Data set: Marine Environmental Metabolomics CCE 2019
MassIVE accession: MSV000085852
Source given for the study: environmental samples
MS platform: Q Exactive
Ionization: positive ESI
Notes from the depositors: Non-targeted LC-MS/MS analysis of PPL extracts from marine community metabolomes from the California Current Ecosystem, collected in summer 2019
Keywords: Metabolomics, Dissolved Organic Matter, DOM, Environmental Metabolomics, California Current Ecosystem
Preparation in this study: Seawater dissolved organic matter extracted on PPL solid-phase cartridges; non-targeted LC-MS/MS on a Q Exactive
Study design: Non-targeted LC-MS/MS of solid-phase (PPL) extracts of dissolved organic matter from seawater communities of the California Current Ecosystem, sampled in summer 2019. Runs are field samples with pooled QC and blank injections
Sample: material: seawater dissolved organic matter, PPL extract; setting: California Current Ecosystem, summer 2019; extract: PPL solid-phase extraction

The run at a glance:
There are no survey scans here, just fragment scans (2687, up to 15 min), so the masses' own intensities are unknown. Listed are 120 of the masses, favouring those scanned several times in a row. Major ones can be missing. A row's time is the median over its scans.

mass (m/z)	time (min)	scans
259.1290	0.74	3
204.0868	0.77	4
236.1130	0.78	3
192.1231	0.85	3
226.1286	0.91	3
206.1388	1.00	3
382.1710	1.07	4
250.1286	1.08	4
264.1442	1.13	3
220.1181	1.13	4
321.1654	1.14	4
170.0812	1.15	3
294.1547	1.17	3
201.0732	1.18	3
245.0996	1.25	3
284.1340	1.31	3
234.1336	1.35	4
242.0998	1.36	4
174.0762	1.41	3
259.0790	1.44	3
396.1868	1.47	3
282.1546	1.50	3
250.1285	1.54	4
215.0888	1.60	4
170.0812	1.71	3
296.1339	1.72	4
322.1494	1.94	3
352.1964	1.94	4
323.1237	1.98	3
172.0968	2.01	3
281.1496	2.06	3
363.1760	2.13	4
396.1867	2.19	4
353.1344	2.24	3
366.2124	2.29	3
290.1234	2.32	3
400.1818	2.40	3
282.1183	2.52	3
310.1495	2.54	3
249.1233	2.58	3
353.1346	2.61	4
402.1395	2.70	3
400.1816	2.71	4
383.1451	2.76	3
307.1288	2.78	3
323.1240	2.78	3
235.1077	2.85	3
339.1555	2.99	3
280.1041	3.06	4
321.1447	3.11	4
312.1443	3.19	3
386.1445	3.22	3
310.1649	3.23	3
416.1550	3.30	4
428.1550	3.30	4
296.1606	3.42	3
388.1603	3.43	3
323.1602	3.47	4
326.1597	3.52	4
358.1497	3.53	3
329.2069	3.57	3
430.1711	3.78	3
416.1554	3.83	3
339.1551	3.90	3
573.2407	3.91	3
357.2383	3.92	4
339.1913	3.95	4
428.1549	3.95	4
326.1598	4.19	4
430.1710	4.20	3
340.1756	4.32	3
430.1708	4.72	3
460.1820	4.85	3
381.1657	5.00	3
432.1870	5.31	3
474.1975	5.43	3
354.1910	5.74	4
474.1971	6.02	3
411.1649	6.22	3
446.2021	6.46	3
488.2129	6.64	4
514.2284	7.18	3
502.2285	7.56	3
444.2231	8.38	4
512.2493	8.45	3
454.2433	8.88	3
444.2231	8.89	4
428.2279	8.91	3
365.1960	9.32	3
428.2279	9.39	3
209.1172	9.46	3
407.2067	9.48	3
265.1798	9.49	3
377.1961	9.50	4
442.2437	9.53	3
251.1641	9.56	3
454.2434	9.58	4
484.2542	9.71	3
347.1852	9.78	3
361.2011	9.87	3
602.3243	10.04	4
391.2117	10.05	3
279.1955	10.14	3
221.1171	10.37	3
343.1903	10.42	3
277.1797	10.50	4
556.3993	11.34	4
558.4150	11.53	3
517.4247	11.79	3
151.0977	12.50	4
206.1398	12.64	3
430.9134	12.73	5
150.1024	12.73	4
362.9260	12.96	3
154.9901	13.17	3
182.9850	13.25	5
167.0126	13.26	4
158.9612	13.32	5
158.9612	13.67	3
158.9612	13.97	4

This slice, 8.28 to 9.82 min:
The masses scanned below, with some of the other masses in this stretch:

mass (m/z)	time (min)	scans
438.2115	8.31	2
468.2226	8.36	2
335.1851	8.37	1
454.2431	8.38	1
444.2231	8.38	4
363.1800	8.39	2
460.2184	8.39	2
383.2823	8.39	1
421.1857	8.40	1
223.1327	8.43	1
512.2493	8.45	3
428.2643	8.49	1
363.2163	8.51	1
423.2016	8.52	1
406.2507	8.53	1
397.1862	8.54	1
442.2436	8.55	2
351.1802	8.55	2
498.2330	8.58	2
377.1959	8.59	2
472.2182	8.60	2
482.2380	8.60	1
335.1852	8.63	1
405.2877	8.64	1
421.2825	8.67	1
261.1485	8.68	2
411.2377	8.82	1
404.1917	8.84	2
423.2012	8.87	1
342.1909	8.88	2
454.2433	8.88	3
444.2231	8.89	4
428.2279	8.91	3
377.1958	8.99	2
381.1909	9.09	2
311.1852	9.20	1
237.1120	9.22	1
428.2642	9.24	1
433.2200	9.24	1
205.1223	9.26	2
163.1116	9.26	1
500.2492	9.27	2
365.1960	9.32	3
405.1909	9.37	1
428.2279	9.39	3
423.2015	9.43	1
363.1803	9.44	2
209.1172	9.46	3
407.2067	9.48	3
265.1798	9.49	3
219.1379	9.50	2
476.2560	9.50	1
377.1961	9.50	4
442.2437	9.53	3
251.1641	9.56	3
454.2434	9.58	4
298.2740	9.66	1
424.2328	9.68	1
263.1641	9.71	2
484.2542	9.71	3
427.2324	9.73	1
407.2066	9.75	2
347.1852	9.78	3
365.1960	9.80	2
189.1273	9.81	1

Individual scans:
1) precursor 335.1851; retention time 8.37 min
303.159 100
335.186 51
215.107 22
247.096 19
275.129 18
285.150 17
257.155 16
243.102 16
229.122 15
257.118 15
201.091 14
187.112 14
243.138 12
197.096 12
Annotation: Ion formula C19H27O5+; adduct and structure open. Estimated probability 1.00.
Peaks:
  187.112 = C13H15O+
  201.091 = C13H13O2+
  215.107 = C14H15O2+
  229.122 = C15H17O2+
  243.138 = C16H19O2+ (C3H8O3 lost)
  247.096 = C14H15O4+ (C5H12O lost)
  257.118 = C16H17O3+
  257.155 = C17H21O2+ (C2H6O3 lost)
  275.129 = C16H19O4+ (C3H8O lost)
  285.150 = C18H21O3+
  335.186 = C19H27O5+ precursor

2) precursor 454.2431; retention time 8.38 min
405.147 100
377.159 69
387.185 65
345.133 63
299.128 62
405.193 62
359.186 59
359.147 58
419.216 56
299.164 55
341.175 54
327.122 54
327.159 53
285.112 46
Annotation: Likely formula C23H32O8 ([M+NH4]+, ion C23H36NO8+). Some main peaks are unassigned, so the spectrum may be mixed.

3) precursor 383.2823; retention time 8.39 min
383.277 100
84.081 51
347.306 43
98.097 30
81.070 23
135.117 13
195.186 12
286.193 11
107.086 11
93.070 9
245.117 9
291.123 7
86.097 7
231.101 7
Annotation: Losses from the precursor: HCl to 347.306. Small ions: 135.117 C10H15+, 107.086 C8H11+, 98.097 C6H12N+, 93.070 C7H9+, 86.097 C5H12N+, 84.081 C5H10N+, 81.070 C6H9+. Formula: undetermined. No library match.

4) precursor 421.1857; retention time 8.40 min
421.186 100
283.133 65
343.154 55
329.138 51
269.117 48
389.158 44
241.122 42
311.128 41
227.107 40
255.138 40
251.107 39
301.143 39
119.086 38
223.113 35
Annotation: Likely formula C22H28O8 ([M+H]+, ion C22H29O8+). Estimated probability 0.89.
Peaks:
  119.086 = C9H11+
  223.113 = C16H15O+
  227.107 = C15H15O2+
  241.122 = C16H17O2+
  255.138 = C17H19O2+
  269.117 = C17H17O3+
  283.133 = C18H19O3+
  301.143 = C18H21O4+
  311.128 = C19H19O4+
  329.138 = C19H21O5+ (C3H8O3 lost)
  343.154 = C20H23O5+ (C2H6O3 lost)
  421.186 = C22H29O8+ precursor

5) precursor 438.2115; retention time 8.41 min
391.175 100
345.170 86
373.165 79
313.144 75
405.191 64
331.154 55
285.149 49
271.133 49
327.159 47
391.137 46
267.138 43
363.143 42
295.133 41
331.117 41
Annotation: Likely formula C22H28O8 ([M+NH4]+, ion C22H32NO8+). A better scan would help confirm this. Estimated probability 0.90.
Peaks:
  271.133 = C17H19O3+
  285.149 = C18H21O3+
  295.133 = C19H19O3+
  313.144 = C19H21O4+
  327.159 = C20H23O4+
  331.154 = C19H23O5+
  345.170 = C20H25O5+ (C2H7NO3 lost)
  373.165 = C21H25O6+
  391.175 = C21H27O7+ (CH5NO lost)

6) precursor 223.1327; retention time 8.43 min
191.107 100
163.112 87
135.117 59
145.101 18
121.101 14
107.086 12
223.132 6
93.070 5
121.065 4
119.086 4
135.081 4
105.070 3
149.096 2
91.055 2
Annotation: Ion formula C13H19O3+; adduct and structure open. A better scan would help confirm this. Estimated probability 0.98.
Peaks:
  93.070 = C7H9+
  107.086 = C8H11+
  121.101 = C9H13+
  135.117 = C10H15+ (C3H4O3 lost)
  145.101 = C11H13+ (C2H6O3 lost)
  163.112 = C11H15O+ (C2H4O2 lost)
  191.107 = C12H15O2+ (CH4O lost)
  223.132 = C13H19O3+ precursor

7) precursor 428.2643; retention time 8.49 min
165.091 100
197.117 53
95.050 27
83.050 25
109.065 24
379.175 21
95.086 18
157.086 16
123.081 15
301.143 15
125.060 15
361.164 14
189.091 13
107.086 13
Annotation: Likely formula C22H37NO7 ([M+H]+, ion C22H38NO7+). Estimated probability 0.85.
Peaks:
  83.050 = C5H7O+
  95.050 = C6H7O+
  95.086 = C7H11+
  107.086 = C8H11+
  109.065 = C7H9O+
  123.081 = C8H11O+
  125.060 = C7H9O2+
  157.086 = C8H13O3+
  165.091 = C10H13O2+
  189.091 = C12H13O2+
  197.117 = C11H17O3+

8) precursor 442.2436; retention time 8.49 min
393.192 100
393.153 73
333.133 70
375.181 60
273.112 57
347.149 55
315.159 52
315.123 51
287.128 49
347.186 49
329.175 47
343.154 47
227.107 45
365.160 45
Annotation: Likely formula C22H32O8 ([M+NH4]+, ion C22H36NO8+).

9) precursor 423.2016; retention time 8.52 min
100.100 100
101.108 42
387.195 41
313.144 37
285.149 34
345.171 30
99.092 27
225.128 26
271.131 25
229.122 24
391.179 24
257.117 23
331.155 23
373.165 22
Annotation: Likely formula C22H30O8 ([M+H]+, ion C22H31O8+). Estimated probability 0.85.
Peaks:
  225.128 = C16H17O+
  229.122 = C15H17O2+
  257.117 = C16H17O3+
  285.149 = C18H21O3+
  313.144 = C19H21O4+
  331.155 = C19H23O5+ (C3H8O3 lost)
  345.171 = C20H25O5+ (C2H6O3 lost)
  373.165 = C21H25O6+

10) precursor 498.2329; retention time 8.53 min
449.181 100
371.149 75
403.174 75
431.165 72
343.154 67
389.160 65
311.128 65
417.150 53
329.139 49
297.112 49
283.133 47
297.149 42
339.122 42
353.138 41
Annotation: Likely formula C24H32O10 ([M+NH4]+, ion C24H36NO10+).

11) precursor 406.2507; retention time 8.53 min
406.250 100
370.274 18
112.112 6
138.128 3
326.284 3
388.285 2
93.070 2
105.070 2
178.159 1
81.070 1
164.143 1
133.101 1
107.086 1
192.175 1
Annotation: Losses from the precursor: HCl to 370.274, HPO3 to 326.284. Small ions: 164.143 C11H18N+, 138.128 C9H16N+, 133.101 C10H13+, 112.112 C7H14N+, 107.086 C8H11+, 105.070 C8H9+, 93.070 C7H9+, 81.070 C6H9+. Formula candidates: C24H37ClNO2+ 0.13. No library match.

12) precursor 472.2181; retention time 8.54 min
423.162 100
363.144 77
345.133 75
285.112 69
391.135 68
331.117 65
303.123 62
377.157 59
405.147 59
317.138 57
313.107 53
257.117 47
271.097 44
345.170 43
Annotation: Ion formula C22H34NO10+; adduct and structure open.

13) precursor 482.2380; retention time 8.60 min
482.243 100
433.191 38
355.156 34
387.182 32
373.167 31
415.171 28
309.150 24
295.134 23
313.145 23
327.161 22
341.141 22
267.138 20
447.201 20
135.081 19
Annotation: Ion formula C24H36NO9+; adduct and structure open. Estimated probability 1.00.
Peaks:
  135.081 = C9H11O+
  355.156 = C21H23O5+
  373.167 = C21H25O6+
  387.182 = C22H27O6+
  447.201 = C24H31O8+ (H2O + NH3 lost)
  482.243 = C24H36NO9+ precursor

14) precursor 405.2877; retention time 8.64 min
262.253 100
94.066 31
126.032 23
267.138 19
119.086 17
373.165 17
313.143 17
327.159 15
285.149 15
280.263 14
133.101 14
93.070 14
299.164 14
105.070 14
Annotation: Small ions: 133.101 C10H13+, 119.086 C9H11+, 105.070 C8H9+, 94.066 C6H8N+, 93.070 C7H9+. Formula: undetermined. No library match.

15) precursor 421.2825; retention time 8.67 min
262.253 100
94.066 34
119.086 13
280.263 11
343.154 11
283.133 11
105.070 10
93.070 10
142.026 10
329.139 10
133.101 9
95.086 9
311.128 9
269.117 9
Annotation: Best ion formula, uncertain: C20H42N2O5P+. Estimated probability 0.70.
Peaks:
  93.070 = C7H9+
  94.066 = C6H8N+
  95.086 = C7H11+
  105.070 = C8H9+
  119.086 = C9H11+
  133.101 = C10H13+
  142.026 = C2H9NO4P+
  262.253 = C18H32N+
  280.263 = C18H34NO+

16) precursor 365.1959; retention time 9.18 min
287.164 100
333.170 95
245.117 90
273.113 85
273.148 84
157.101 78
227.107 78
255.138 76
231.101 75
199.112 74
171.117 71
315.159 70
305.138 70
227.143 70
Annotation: Likely formula C20H28O6 ([M+H]+, ion C20H29O6+). Estimated probability 0.84.
Peaks:
  157.101 = C12H13+
  171.117 = C13H15+
  199.112 = C14H15O+
  227.143 = C16H19O+
  231.101 = C14H15O3+
  245.117 = C15H17O3+
  255.138 = C17H19O2+
  273.148 = C17H21O3+ (C3H8O3 lost)
  287.164 = C18H23O3+ (C2H6O3 lost)
  305.138 = C17H21O5+ (C3H8O lost)
  315.159 = C19H23O4+
  333.170 = C19H25O5+ (CH4O lost)

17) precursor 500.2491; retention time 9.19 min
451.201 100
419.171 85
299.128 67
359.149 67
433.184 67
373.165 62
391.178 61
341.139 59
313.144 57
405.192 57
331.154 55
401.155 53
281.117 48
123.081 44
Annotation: Likely formula C24H34O10 ([M+NH4]+, ion C24H38NO10+). Estimated probability 0.86.
Peaks:
  123.081 = C8H11O+
  373.165 = C21H25O6+
  391.178 = C21H27O7+
  405.192 = C22H29O7+
  419.171 = C22H27O8+

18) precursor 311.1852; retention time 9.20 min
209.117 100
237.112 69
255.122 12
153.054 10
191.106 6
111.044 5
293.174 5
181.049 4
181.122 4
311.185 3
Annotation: Likely formula C17H26O5 ([M+H]+, ion C17H27O5+). Estimated probability 0.83.
Peaks:
  111.044 = C6H7O2+
  153.054 = C8H9O3+
  181.049 = C9H9O4+
  191.106 = C12H15O2+
  209.117 = C12H17O3+
  311.185 = C17H27O5+ precursor

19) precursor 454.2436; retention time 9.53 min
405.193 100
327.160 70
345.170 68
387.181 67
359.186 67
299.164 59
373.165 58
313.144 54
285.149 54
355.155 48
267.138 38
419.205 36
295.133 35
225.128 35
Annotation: Likely formula C23H32O8 ([M+NH4]+, ion C23H36NO8+). Estimated probability 0.98.
Peaks:
  225.128 = C16H17O+
  327.160 = C20H23O4+
  345.170 = C20H25O5+
  355.155 = C21H23O5+
  359.186 = C21H27O5+
  373.165 = C21H25O6+
  387.181 = C22H27O6+
  405.193 = C22H29O7+

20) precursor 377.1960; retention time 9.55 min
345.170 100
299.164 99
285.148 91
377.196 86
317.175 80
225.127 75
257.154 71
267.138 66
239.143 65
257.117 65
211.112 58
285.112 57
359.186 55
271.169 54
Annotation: Ion formula C21H29O6+; adduct and structure open. Estimated probability 1.00.
Peaks:
  211.112 = C15H15O+
  225.127 = C16H17O+
  239.143 = C17H19O+
  257.117 = C16H17O3+
  257.154 = C17H21O2+
  267.138 = C18H19O2+
  285.148 = C18H21O3+ (C3H8O3 lost)
  299.164 = C19H23O3+ (C2H6O3 lost)
  317.175 = C19H25O4+ (C2H4O2 lost)
  345.170 = C20H25O5+ (CH4O lost)
  359.186 = C21H27O5+ (H2O lost)
  377.196 = C21H29O6+ precursor

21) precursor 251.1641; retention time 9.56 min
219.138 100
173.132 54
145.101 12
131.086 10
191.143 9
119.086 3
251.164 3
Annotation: Ion formula C15H23O3+; adduct and structure open. Estimated probability 1.00.
Peaks:
  131.086 = C10H11+
  145.101 = C11H13+
  173.132 = C13H17+ (C2H6O3 lost)
  191.143 = C13H19O+ (C2H4O2 lost)
  219.138 = C14H19O2+ (CH4O lost)
  251.164 = C15H23O3+ precursor

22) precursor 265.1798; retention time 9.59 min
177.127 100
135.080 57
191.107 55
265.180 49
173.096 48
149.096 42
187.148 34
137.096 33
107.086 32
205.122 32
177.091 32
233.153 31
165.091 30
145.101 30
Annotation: Ion formula C16H25O3+; adduct and structure open. Estimated probability 1.00.
Peaks:
  107.086 = C8H11+
  135.080 = C9H11O+
  137.096 = C9H13O+
  145.101 = C11H13+
  149.096 = C10H13O+
  165.091 = C10H13O2+
  177.091 = C11H13O2+ (C5H12O lost)
  177.127 = C12H17O+ (C4H8O2 lost)
  187.148 = C14H19+ (C2H6O3 lost)
  191.107 = C12H15O2+ (C4H10O lost)
  205.122 = C13H17O2+ (C3H8O lost)
  233.153 = C15H21O2+ (CH4O lost)
  265.180 = C16H25O3+ precursor

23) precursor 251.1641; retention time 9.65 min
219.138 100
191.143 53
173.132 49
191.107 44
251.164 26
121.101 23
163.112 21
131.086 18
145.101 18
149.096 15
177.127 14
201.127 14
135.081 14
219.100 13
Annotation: Likely formula C15H22O3 ([M+H]+, ion C15H23O3+). Estimated probability 0.97.
Peaks:
  121.101 = C9H13+
  131.086 = C10H11+
  135.081 = C9H11O+
  145.101 = C11H13+
  149.096 = C10H13O+
  163.112 = C11H15O+ (C4H8O2 lost)
  173.132 = C13H17+ (C2H6O3 lost)
  177.127 = C12H17O+ (C3H6O2 lost)
  191.107 = C12H15O2+ (C3H8O lost)
  191.143 = C13H19O+ (C2H4O2 lost)
  201.127 = C14H17O+
  219.138 = C14H19O2+ (CH4O lost)
  251.164 = C15H23O3+ precursor

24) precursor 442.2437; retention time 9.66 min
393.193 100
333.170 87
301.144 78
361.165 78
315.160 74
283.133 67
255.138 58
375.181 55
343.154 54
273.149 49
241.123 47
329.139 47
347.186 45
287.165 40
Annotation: Ion formula C22H36NO8+; adduct and structure open. Estimated probability 0.99.
Peaks:
  241.123 = C16H17O2+
  315.160 = C19H23O4+
  329.139 = C19H21O5+
  333.170 = C19H25O5+
  343.154 = C20H23O5+
  347.186 = C20H27O5+
  361.165 = C20H25O6+
  375.181 = C21H27O6+
  393.193 = C21H29O7+

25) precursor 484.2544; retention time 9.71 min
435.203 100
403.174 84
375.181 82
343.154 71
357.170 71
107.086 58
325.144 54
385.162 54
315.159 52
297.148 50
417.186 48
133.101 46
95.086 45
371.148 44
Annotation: Ion formula C24H38NO9+; adduct and structure open. Estimated probability 0.99.
Peaks:
  95.086 = C7H11+
  107.086 = C8H11+
  133.101 = C10H13+
  357.170 = C21H25O5+
  375.181 = C21H27O6+
  435.203 = C23H31O8+

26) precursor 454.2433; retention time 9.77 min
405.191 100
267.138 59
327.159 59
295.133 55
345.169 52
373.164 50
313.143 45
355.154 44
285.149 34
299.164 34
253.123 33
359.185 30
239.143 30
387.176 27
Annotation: Likely formula C23H32O8 ([M+NH4]+, ion C23H36NO8+). Estimated probability 0.96.
Peaks:
  239.143 = C17H19O+
  327.159 = C20H23O4+
  345.169 = C20H25O5+
  355.154 = C21H23O5+
  359.185 = C21H27O5+
  373.164 = C21H25O6+
  405.191 = C22H29O7+

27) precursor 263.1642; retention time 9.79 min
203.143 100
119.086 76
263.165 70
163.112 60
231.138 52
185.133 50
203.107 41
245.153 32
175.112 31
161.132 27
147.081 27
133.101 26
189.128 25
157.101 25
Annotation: Level 3: related to the [M+H-2H2O]+ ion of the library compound, COC(=O)C1=CC(O)C23OOC1CC2(C)CCC3C(C)C, with +H2 (+2.0157 Da). That gives C16H23O3+. The link is tentative.
Peaks:
  119.086 = C9H11+
  133.101 = C10H13+
  147.081 = C10H11O+
  157.101 = C12H13+
  161.132 = C12H17+
  163.112 = C11H15O+
  175.112 = C12H15O+ (C4H8O2 lost)
  185.133 = C14H17+ (C2H6O3 lost)
  189.128 = C13H17O+ (C3H6O2 lost)
  203.107 = C13H15O2+ (C3H8O lost)
  203.143 = C14H19O+ (C2H4O2 lost)
  231.138 = C15H19O2+ (CH4O lost)
  245.153 = C16H21O2+ (H2O lost)
  263.165 = C16H23O3+ precursor

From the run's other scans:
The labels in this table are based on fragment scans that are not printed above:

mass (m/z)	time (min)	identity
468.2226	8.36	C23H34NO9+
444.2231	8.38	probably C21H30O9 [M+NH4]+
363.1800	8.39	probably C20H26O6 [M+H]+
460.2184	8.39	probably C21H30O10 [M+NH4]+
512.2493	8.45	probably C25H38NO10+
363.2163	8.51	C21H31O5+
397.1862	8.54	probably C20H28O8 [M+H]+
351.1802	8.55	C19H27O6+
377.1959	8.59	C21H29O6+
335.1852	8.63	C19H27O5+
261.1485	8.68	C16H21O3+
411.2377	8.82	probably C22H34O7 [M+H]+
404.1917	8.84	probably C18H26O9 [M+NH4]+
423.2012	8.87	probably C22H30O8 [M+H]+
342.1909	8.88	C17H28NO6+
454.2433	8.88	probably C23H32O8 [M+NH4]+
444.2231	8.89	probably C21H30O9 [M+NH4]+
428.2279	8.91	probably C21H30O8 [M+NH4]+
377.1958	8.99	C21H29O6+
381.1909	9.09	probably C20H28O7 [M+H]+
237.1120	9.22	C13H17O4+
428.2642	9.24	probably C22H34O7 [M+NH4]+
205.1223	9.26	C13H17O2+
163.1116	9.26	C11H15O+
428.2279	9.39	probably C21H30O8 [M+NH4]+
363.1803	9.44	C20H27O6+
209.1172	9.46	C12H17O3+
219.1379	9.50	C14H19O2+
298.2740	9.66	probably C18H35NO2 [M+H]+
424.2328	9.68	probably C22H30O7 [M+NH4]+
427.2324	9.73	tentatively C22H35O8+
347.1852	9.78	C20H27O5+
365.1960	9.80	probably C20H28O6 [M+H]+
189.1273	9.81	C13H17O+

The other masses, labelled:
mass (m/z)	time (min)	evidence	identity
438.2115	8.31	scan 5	probably C22H28O8 [M+NH4]+
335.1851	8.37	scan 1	C19H27O5+
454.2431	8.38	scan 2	probably C23H32O8 [M+NH4]+ (the spectrum may be mixed)
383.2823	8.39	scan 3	not assigned
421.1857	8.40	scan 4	probably C22H28O8 [M+H]+
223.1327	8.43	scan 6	probably C13H19O3+
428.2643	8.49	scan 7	probably C22H37NO7 [M+H]+
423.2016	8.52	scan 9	probably C22H30O8 [M+H]+
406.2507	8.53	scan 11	not assigned
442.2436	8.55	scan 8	probably C22H32O8 [M+NH4]+
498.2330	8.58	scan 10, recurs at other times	probably C24H32O10 [M+NH4]+ (perhaps background, or a peak's tail)
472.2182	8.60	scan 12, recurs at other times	probably C22H34NO10+ (perhaps background, or a peak's tail)
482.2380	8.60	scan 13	C24H36NO9+
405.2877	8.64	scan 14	not assigned
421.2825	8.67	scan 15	tentatively C20H42N2O5P+
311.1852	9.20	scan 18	probably C17H26O5 [M+H]+
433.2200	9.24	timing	probably [M+Na]+ of the molecule that gives 428.2642 (C22H34O7)
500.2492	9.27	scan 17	probably C24H34O10 [M+NH4]+
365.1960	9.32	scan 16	probably C20H28O6 [M+H]+
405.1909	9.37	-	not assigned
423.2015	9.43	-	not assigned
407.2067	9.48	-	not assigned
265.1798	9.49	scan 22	C16H25O3+
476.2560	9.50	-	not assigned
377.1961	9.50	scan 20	C21H29O6+
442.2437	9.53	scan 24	C22H36NO8+
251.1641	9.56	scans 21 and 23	probably C15H22O3 [M+H]+
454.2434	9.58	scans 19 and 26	probably C23H32O8 [M+NH4]+
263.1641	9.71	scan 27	C16H23O3+
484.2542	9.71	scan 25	C24H38NO9+
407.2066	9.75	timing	probably [M+H]+ of the molecule that gives 424.2328 (C22H30O7)

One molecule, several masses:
- At 9.24 min, 2 masses probably come from one molecule, C22H34O7: 428.2642 [M+NH4]+ and 433.2200 [M+Na]+.
- At 9.68 min, 2 masses probably come from one molecule, C22H30O7: 424.2328 [M+NH4]+ and 407.2066 [M+H]+.